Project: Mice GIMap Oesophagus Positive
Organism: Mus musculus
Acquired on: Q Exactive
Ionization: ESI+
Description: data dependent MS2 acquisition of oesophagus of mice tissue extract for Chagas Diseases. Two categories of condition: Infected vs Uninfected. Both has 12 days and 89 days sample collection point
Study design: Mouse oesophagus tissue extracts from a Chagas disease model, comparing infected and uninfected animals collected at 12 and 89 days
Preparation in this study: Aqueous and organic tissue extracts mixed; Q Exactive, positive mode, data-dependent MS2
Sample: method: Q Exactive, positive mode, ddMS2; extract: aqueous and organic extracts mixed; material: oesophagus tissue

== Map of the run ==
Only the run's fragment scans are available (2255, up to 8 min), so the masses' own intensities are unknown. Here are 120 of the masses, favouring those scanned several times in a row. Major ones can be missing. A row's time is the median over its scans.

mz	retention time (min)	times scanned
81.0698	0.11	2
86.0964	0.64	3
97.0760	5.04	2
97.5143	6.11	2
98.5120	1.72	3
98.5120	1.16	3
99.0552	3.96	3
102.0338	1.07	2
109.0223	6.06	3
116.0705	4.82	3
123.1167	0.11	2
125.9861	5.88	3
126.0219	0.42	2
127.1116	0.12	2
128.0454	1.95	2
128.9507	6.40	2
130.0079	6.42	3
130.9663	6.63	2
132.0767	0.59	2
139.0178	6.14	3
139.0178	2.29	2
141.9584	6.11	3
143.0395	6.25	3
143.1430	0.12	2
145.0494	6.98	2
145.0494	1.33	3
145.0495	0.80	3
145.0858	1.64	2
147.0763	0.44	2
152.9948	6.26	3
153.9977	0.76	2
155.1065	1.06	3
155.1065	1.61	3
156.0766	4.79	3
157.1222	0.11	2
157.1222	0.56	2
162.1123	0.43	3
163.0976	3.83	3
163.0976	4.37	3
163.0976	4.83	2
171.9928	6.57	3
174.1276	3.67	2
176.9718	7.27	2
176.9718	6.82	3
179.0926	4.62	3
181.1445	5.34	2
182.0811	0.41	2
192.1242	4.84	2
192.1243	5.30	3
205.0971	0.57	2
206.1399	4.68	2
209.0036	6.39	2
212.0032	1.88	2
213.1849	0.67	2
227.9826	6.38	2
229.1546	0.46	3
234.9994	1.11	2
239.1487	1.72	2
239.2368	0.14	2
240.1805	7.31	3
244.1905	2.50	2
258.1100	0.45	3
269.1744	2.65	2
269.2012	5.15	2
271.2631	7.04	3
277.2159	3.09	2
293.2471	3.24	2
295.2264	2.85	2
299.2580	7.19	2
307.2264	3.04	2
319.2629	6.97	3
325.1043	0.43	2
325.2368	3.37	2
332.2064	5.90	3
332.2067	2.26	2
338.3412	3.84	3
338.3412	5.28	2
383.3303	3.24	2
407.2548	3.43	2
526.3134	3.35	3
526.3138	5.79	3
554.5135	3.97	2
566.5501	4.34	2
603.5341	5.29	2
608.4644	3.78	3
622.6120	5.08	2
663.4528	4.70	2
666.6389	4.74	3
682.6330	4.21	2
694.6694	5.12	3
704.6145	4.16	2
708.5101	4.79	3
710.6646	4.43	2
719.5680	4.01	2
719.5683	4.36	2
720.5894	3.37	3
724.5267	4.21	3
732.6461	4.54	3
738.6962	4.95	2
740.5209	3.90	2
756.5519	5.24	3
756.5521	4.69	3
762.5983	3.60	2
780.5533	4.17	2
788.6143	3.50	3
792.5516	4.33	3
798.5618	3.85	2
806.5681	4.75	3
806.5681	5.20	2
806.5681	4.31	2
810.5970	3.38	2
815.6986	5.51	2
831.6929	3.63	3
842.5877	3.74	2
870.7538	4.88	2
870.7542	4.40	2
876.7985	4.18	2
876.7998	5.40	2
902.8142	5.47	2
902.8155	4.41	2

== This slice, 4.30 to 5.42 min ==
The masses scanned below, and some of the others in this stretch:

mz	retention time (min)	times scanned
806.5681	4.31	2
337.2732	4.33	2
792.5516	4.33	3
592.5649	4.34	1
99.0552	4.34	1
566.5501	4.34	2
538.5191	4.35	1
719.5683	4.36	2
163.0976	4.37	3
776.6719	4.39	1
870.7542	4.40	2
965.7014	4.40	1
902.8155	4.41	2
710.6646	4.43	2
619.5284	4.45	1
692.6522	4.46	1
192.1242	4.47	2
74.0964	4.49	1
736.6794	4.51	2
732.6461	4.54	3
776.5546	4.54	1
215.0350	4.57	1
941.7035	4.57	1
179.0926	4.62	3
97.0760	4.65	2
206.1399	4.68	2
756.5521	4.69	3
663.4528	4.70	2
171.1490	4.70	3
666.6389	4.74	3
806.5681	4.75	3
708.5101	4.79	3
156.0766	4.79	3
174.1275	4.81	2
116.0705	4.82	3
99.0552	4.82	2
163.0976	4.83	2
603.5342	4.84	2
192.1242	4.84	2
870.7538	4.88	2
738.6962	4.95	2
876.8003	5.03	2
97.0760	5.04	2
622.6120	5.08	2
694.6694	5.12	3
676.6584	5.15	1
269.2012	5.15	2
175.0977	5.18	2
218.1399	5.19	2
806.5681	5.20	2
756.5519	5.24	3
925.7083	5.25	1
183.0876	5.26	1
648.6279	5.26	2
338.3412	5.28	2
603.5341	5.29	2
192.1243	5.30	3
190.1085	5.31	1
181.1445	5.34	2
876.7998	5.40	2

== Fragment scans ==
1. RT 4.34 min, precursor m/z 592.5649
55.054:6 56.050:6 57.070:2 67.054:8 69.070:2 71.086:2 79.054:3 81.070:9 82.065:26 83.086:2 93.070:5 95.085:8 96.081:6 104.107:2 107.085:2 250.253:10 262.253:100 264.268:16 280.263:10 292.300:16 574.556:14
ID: A weak lead: Cer 38:2;O2, C38H73NO3, [M+H]+.
Peak formulas, by exact mass: 574.556 C38H72NO2+ (loss of H2O); 292.300 C20H38N+; 280.263 C18H34NO+; 264.268 C18H34N+; 262.253 C18H32N+; 250.253 C17H32N+; 96.081 C6H10N+; 95.085 C7H11+; 93.070 C7H9+; 82.065 C5H8N+; 81.070 C6H9+; 67.054 C5H7+; 56.050 C3H6N+; 55.054 C4H7+

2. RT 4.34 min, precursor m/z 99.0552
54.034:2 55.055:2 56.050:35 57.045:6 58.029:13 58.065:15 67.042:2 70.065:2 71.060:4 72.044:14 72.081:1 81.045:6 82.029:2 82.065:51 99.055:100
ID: Likely formula C4H6N2O ([M+H]+, ion C4H7N2O+).
Peak formulas, by exact mass: 99.055 C4H7N2O+ precursor; 81.045 C4H5N2+ (loss of H2O); 72.044 C3H6NO+ (loss of HCN); 71.060 C3H7N2+ (loss of CO); 58.029 C2H4NO+ (loss of C2H3N); 57.045 C2H5N2+ (loss of C2H2O); 56.050 C3H6N+ (loss of HNCO)

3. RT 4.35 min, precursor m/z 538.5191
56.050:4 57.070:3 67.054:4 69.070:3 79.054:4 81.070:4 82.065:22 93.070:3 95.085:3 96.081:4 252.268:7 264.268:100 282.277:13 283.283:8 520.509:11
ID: Cer 18:1;O2/16:0, C34H67NO3, [M+H]+ (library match).
Peak formulas, by exact mass: 264.268 C18H34N+; 252.268 C17H34N+; 95.085 C7H11+; 93.070 C7H9+; 82.065 C5H8N+; 81.070 C6H9+; 67.054 C5H7+; 57.070 C4H9+; 56.050 C3H6N+

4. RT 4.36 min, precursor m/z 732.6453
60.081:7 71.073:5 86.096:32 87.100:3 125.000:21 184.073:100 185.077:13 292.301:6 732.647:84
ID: By mass alone: 86.096 C5H12N+, 60.081 C3H10N+.

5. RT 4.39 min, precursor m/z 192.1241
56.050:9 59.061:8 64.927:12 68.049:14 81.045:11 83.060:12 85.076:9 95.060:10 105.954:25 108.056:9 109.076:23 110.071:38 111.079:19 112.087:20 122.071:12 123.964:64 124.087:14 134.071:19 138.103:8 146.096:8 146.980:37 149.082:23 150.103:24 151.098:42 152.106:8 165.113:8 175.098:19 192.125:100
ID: Ion formula probably C9H14N5+.
Peak formulas, by exact mass: 192.125 C9H14N5+ precursor; 175.098 C9H11N4+ (loss of NH3); 165.113 C8H13N4+ (loss of HCN); 152.106 C7H12N4+•; 151.098 C7H11N4+ (loss of C2H3N); 150.103 C8H12N3+ (loss of CH2N2); 149.082 C7H9N4+ (loss of C2H5N); 138.103 C7H12N3+ (loss of C2H2N2); 134.071 C7H8N3+ (loss of C2H6N2); 124.087 C6H10N3+ (loss of C3H4N2); 122.071 C6H8N3+ (loss of C3H6N2); 112.087 C5H10N3+ (loss of C4H4N2); 110.071 C5H8N3+ (loss of C4H6N2); 109.076 C6H9N2+ (loss of C3H5N3); 108.056 C5H6N3+ (loss of C4H8N2); 95.060 C5H7N2+ (loss of C4H7N3); 85.076 C4H9N2+; 83.060 C4H7N2+; 81.045 C4H5N2+; 68.049 C4H6N+; 59.061 C2H7N2+; 56.050 C3H6N+

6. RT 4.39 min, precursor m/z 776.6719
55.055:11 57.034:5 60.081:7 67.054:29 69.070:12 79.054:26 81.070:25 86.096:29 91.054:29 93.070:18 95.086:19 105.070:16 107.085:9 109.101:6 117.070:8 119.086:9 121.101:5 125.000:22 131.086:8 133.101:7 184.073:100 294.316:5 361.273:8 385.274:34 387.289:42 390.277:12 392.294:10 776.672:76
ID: By mass alone: 133.101 C10H13+, 131.086 C10H11+, 121.101 C9H13+, 119.086 C9H11+, 117.070 C9H9+, 109.101 C8H13+, 107.085 C8H11+, 105.070 C8H9+, 95.086 C7H11+, 93.070 C7H9+, 91.054 C7H7+, 86.096 C5H12N+, 81.070 C6H9+, 79.054 C6H7+, 69.070 C5H9+, 67.054 C5H7+, 60.081 C3H10N+, 57.034 C3H5O+, 55.055 C4H7+. Possible markers: 91.054 (benzyl or tropylium).

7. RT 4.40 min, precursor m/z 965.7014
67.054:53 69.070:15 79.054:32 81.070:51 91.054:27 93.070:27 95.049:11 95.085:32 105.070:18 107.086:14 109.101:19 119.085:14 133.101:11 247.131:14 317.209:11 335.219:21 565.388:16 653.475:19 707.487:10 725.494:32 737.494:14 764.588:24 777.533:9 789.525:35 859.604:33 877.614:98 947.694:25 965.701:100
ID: By mass alone: 133.101 C10H13+, 119.085 C9H11+, 109.101 C8H13+, 107.086 C8H11+, 105.070 C8H9+, 95.085 C7H11+, 95.049 C6H7O+, 93.070 C7H9+, 91.054 C7H7+, 81.070 C6H9+, 79.054 C6H7+, 69.070 C5H9+, 67.054 C5H7+. Possible markers: 91.054 (benzyl or tropylium).

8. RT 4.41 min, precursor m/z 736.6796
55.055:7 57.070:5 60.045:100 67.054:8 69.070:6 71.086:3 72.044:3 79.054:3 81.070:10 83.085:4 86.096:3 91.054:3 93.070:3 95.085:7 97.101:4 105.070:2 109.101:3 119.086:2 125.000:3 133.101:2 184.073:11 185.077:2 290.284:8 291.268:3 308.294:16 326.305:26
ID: Probably Cer 46:2;O4, C46H89NO5, as [M+H]+.
Peak formulas, by exact mass: 326.305 C20H40NO2+; 308.294 C20H38NO+; 290.284 C20H36N+; 95.085 C7H11+; 83.085 C6H11+; 81.070 C6H9+; 69.070 C5H9+; 67.054 C5H7+; 60.045 C2H6NO+; 57.070 C4H9+; 55.055 C4H7+

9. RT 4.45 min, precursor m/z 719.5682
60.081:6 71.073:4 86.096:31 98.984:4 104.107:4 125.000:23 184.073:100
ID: Likely formula C39H79N2O7P ([M+H]+, ion C39H80N2O7P+).
Peak formulas, by exact mass: 184.073 C5H15NO4P+; 125.000 C2H6O4P+; 86.096 C5H12N+; 60.081 C3H10N+

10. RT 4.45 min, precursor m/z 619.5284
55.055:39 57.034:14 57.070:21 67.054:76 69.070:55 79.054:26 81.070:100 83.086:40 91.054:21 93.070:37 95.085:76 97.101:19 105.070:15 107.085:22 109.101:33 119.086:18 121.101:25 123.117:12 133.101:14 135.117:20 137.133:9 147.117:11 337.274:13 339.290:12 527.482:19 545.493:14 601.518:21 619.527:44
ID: Likely formula C39H70O5 ([M+H]+, ion C39H71O5+).
Peak formulas, by exact mass: 619.527 C39H71O5+ precursor; 601.518 C39H69O4+ (loss of H2O); 545.493 C36H65O3+ (loss of C3H6O2); 527.482 C36H63O2+ (loss of C3H8O3); 339.290 C21H39O3+; 337.274 C21H37O3+; 147.117 C11H15+; 137.133 C10H17+; 135.117 C10H15+; 133.101 C10H13+; 123.117 C9H15+; 121.101 C9H13+; 119.086 C9H11+; 109.101 C8H13+; 107.085 C8H11+; 105.070 C8H9+; 97.101 C7H13+; 95.085 C7H11+; 93.070 C7H9+; 91.054 C7H7+; 83.086 C6H11+; 81.070 C6H9+; 79.054 C6H7+; 69.070 C5H9+; 67.054 C5H7+; 57.070 C4H9+; 57.034 C3H5O+; 55.055 C4H7+

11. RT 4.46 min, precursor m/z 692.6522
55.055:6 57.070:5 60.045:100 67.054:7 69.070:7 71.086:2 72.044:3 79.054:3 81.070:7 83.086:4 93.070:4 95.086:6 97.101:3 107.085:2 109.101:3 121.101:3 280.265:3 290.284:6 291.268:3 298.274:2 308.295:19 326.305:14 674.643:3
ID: Ion formula probably C44H86NO4+.
Peak formulas, by exact mass: 326.305 C20H40NO2+; 308.295 C20H38NO+; 290.284 C20H36N+; 95.086 C7H11+; 81.070 C6H9+; 69.070 C5H9+; 67.054 C5H7+; 60.045 C2H6NO+; 57.070 C4H9+; 55.055 C4H7+

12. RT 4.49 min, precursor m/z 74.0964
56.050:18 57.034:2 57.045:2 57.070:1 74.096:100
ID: Ion formula probably C4H12N+. Possibly formed in the source.

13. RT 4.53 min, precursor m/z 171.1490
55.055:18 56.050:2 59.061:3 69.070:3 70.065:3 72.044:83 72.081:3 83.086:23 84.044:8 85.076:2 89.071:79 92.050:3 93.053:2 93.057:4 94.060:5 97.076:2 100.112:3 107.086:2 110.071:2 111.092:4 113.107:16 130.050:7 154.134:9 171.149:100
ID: Likely formula C9H18N2O ([M+H]+, ion C9H19N2O+).
Ranked candidates for C9H18N2O [M+H]+: 3-Cyclohexyl-1,1-dimethylurea, CN(C)C(=O)NC1CCCCC1: 0.27; something else: 0.73
Peak formulas, by exact mass: 171.149 C9H19N2O+ precursor; 113.107 C6H13N2+ (loss of C3H6O); 111.092 C6H11N2+ (loss of C3H8O); 89.071 C3H9N2O+ (loss of C6H10); 84.044 C4H6NO+ (loss of C5H13N); 83.086 C6H11+ (loss of C3H8N2O); 72.044 C3H6NO+ (loss of C6H13N); 55.055 C4H7+

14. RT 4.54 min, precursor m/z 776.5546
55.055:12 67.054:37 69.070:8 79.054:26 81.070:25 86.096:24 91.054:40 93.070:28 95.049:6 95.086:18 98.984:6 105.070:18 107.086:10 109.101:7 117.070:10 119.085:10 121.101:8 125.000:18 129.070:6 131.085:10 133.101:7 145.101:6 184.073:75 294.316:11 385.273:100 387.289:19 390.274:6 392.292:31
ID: Ion formula probably C45H79NO7P+. Likely class: Glycerophospholipids.
Peak formulas, by exact mass: 392.292 C20H43NO4P+; 387.289 C25H39O3+; 385.273 C25H37O3+; 294.316 C20H40N+; 184.073 C5H15NO4P+; 145.101 C11H13+; 133.101 C10H13+; 131.085 C10H11+; 129.070 C10H9+; 125.000 C2H6O4P+; 121.101 C9H13+; 119.085 C9H11+; 117.070 C9H9+; 109.101 C8H13+; 107.086 C8H11+; 105.070 C8H9+; 98.984 H4O4P+; 95.086 C7H11+; 95.049 C6H7O+; 93.070 C7H9+; 91.054 C7H7+; 86.096 C5H12N+; 81.070 C6H9+; 79.054 C6H7+; 69.070 C5H9+; 67.054 C5H7+; 55.055 C4H7+

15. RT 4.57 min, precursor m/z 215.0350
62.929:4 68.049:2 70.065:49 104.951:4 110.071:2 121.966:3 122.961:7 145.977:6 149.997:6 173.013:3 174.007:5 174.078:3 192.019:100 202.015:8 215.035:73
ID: Reads as iron adduct ion (FeC6H13N3O2+).

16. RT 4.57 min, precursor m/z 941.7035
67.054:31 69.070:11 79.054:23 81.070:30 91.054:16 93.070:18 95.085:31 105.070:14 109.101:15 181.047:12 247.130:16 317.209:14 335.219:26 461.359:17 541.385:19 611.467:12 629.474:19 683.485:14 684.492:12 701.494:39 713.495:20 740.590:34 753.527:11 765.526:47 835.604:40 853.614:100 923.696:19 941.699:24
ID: Ion formula probably C55H98NaO10+. The call may need more than this one scan.
Peak formulas, by exact mass: 941.699 C55H98NaO10+ precursor; 923.696 C55H96NaO9+ (loss of H2O); 853.614 C50H86NaO9+ (loss of C5H12O); 753.527 C44H74NaO8+; 740.590 C45H81NaO6+•; 713.495 C41H70NaO8+; 701.494 C40H70NaO8+; 684.492 C40H69NaO7+•; 683.485 C40H68NaO7+; 629.474 C37H66NaO6+; 611.467 C39H63O5+; 541.385 C32H54NaO5+; 461.359 C27H50NaO4+; 335.219 C18H32NaO4+; 317.209 C18H30NaO3+; 247.130 C13H20NaO3+; 181.047 C7H10NaO4+; 109.101 C8H13+; 105.070 C8H9+; 95.085 C7H11+; 93.070 C7H9+; 91.054 C7H7+; 81.070 C6H9+; 79.054 C6H7+; 69.070 C5H9+; 67.054 C5H7+

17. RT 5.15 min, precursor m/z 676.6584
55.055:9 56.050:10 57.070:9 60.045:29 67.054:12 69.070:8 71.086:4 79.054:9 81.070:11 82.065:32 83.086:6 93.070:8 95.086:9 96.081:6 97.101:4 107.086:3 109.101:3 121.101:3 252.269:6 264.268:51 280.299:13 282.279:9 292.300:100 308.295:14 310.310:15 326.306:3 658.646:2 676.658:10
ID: Cer 44:2;O2, C44H85NO3, [M+H]+; ceramide by its class-specific fragments.
Peak formulas, by exact mass: 676.658 C44H86NO3+ precursor; 310.310 C20H40NO+; 308.295 C20H38NO+; 292.300 C20H38N+; 282.279 C18H36NO+; 280.299 C19H38N+; 264.268 C18H34N+; 252.269 C17H34N+; 96.081 C6H10N+; 95.086 C7H11+; 93.070 C7H9+; 83.086 C6H11+; 82.065 C5H8N+; 81.070 C6H9+; 79.054 C6H7+; 69.070 C5H9+; 67.054 C5H7+; 60.045 C2H6NO+; 57.070 C4H9+; 56.050 C3H6N+; 55.055 C4H7+

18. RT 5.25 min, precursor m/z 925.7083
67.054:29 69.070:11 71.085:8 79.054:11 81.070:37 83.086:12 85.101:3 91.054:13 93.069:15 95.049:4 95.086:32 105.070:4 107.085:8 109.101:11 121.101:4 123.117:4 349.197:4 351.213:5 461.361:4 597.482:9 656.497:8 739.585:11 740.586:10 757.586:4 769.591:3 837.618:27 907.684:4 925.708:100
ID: Ion formula probably C55H98NaO9+. Another ion of the same compound would help confirm this.
Peak formulas, by exact mass: 925.708 C55H98NaO9+ precursor; 656.497 C39H69NaO6+•; 461.361 C27H50NaO4+; 349.197 C18H30NaO5+; 123.117 C9H15+; 121.101 C9H13+; 109.101 C8H13+; 107.085 C8H11+; 105.070 C8H9+; 95.086 C7H11+; 95.049 C6H7O+; 93.069 C7H9+; 91.054 C7H7+; 85.101 C6H13+; 83.086 C6H11+; 81.070 C6H9+; 79.054 C6H7+; 71.085 C5H11+; 69.070 C5H9+; 67.054 C5H7+

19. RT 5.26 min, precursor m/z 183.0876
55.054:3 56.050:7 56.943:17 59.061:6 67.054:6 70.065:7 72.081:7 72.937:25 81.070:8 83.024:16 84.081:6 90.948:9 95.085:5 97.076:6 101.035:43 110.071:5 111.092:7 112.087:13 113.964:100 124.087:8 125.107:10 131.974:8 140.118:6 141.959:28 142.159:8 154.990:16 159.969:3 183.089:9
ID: By mass alone: 124.087 C6H10N3+, 112.087 C5H10N3+, 111.092 C6H11N2+, 101.035 C3H5N2O2+, 97.076 C5H9N2+, 84.081 C5H10N+, 83.024 C3H3N2O+, 81.070 C6H9+, 72.081 C4H10N+, 70.065 C4H8N+, 67.054 C5H7+, 59.061 C2H7N2+, 56.050 C3H6N+.

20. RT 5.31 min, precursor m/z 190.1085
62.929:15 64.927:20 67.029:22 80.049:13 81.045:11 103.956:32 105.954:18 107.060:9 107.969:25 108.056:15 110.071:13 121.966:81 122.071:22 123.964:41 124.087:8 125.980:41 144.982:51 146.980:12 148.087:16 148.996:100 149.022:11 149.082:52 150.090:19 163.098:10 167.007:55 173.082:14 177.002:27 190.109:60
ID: Ion formula C9H12N5+; adduct and structure open. Another ion of the same compound would help confirm this. Much of the strong signal is not assigned to this ion.

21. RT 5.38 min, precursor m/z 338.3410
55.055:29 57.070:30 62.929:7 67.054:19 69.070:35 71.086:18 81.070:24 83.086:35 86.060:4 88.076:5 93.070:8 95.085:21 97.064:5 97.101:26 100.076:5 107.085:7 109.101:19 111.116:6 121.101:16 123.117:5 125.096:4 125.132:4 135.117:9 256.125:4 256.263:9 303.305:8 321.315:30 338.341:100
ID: Likely formula C22H43NO ([M+H]+, ion C22H44NO+). Likely class: Fatty Acyls. A better scan would help confirm this.
Peak formulas, by exact mass: 338.341 C22H44NO+ precursor; 321.315 C22H41O+ (loss of NH3); 303.305 C22H39+ (loss of H2O + NH3); 256.263 C16H34NO+ (loss of C6H10); 135.117 C10H15+; 125.132 C9H17+; 125.096 C8H13O+; 123.117 C9H15+; 121.101 C9H13+; 111.116 C8H15+; 109.101 C8H13+; 107.085 C8H11+; 100.076 C5H10NO+; 97.101 C7H13+; 97.064 C6H9O+; 95.085 C7H11+; 93.070 C7H9+; 88.076 C4H10NO+; 86.060 C4H8NO+; 83.086 C6H11+; 81.070 C6H9+; 71.086 C5H11+; 69.070 C5H9+; 67.054 C5H7+; 57.070 C4H9+; 55.055 C4H7+

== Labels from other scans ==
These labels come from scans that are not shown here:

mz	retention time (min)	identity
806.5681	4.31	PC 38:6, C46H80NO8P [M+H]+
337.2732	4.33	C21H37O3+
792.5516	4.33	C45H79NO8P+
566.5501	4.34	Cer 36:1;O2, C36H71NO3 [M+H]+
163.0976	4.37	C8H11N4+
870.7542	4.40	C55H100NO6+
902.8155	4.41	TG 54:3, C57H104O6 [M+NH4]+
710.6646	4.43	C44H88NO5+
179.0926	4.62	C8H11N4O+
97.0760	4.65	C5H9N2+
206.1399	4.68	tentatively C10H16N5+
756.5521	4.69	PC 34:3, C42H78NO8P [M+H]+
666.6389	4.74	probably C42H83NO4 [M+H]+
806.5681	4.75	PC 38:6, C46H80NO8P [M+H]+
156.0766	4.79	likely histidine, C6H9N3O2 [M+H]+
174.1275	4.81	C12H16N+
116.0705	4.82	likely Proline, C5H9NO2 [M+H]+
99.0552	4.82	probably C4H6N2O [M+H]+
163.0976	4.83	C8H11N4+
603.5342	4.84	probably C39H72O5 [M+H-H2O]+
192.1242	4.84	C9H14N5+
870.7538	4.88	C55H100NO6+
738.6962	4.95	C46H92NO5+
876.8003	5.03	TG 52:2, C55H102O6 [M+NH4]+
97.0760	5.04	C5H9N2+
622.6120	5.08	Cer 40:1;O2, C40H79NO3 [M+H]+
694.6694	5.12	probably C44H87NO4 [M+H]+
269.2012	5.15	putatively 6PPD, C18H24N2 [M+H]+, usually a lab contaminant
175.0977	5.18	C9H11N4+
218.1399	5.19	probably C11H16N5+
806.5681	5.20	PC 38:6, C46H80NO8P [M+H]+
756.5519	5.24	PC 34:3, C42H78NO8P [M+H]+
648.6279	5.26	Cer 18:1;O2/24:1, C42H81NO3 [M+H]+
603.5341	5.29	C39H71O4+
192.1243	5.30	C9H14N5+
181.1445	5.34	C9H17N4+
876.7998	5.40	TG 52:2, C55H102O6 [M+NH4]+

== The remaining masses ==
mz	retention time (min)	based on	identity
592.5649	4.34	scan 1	tentatively Cer 38:2;O2, C38H73NO3 [M+H]+
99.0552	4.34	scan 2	probably C4H6N2O [M+H]+
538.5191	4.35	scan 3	putatively Cer 18:1;O2/16:0, C34H67NO3 [M+H]+
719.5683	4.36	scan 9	probably C39H79N2O7P [M+H]+
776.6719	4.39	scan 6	unknown
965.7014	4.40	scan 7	unknown
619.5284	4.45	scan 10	probably C39H70O5 [M+H]+
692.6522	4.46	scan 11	tentatively C44H86NO4+
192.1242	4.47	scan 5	tentatively C9H14N5+
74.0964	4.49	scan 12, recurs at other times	tentatively C4H12N+ (perhaps background, or a peak's tail)
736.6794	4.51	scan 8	likely Cer 46:2;O4, C46H89NO5 [M+H]+
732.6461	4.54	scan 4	unknown
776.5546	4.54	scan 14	tentatively C45H79NO7P+
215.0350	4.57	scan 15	probably an iron adduct ion
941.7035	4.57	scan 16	tentatively C55H98NaO10+
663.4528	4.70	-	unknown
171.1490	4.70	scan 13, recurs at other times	probably C9H18N2O [M+H]+ (perhaps background, or a peak's tail)
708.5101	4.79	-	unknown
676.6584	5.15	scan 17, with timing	Cer 44:2;O2, C44H85NO3 [M+H]+, though it may just be [M+H-H2O]+ of the molecule that gives 694.6694 (C44H87NO4)
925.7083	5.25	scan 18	tentatively C55H98NaO9+
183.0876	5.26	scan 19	unknown
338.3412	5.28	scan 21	probably C22H43NO [M+H]+
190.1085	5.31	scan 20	probably C9H12N5+ (the spectrum may be mixed)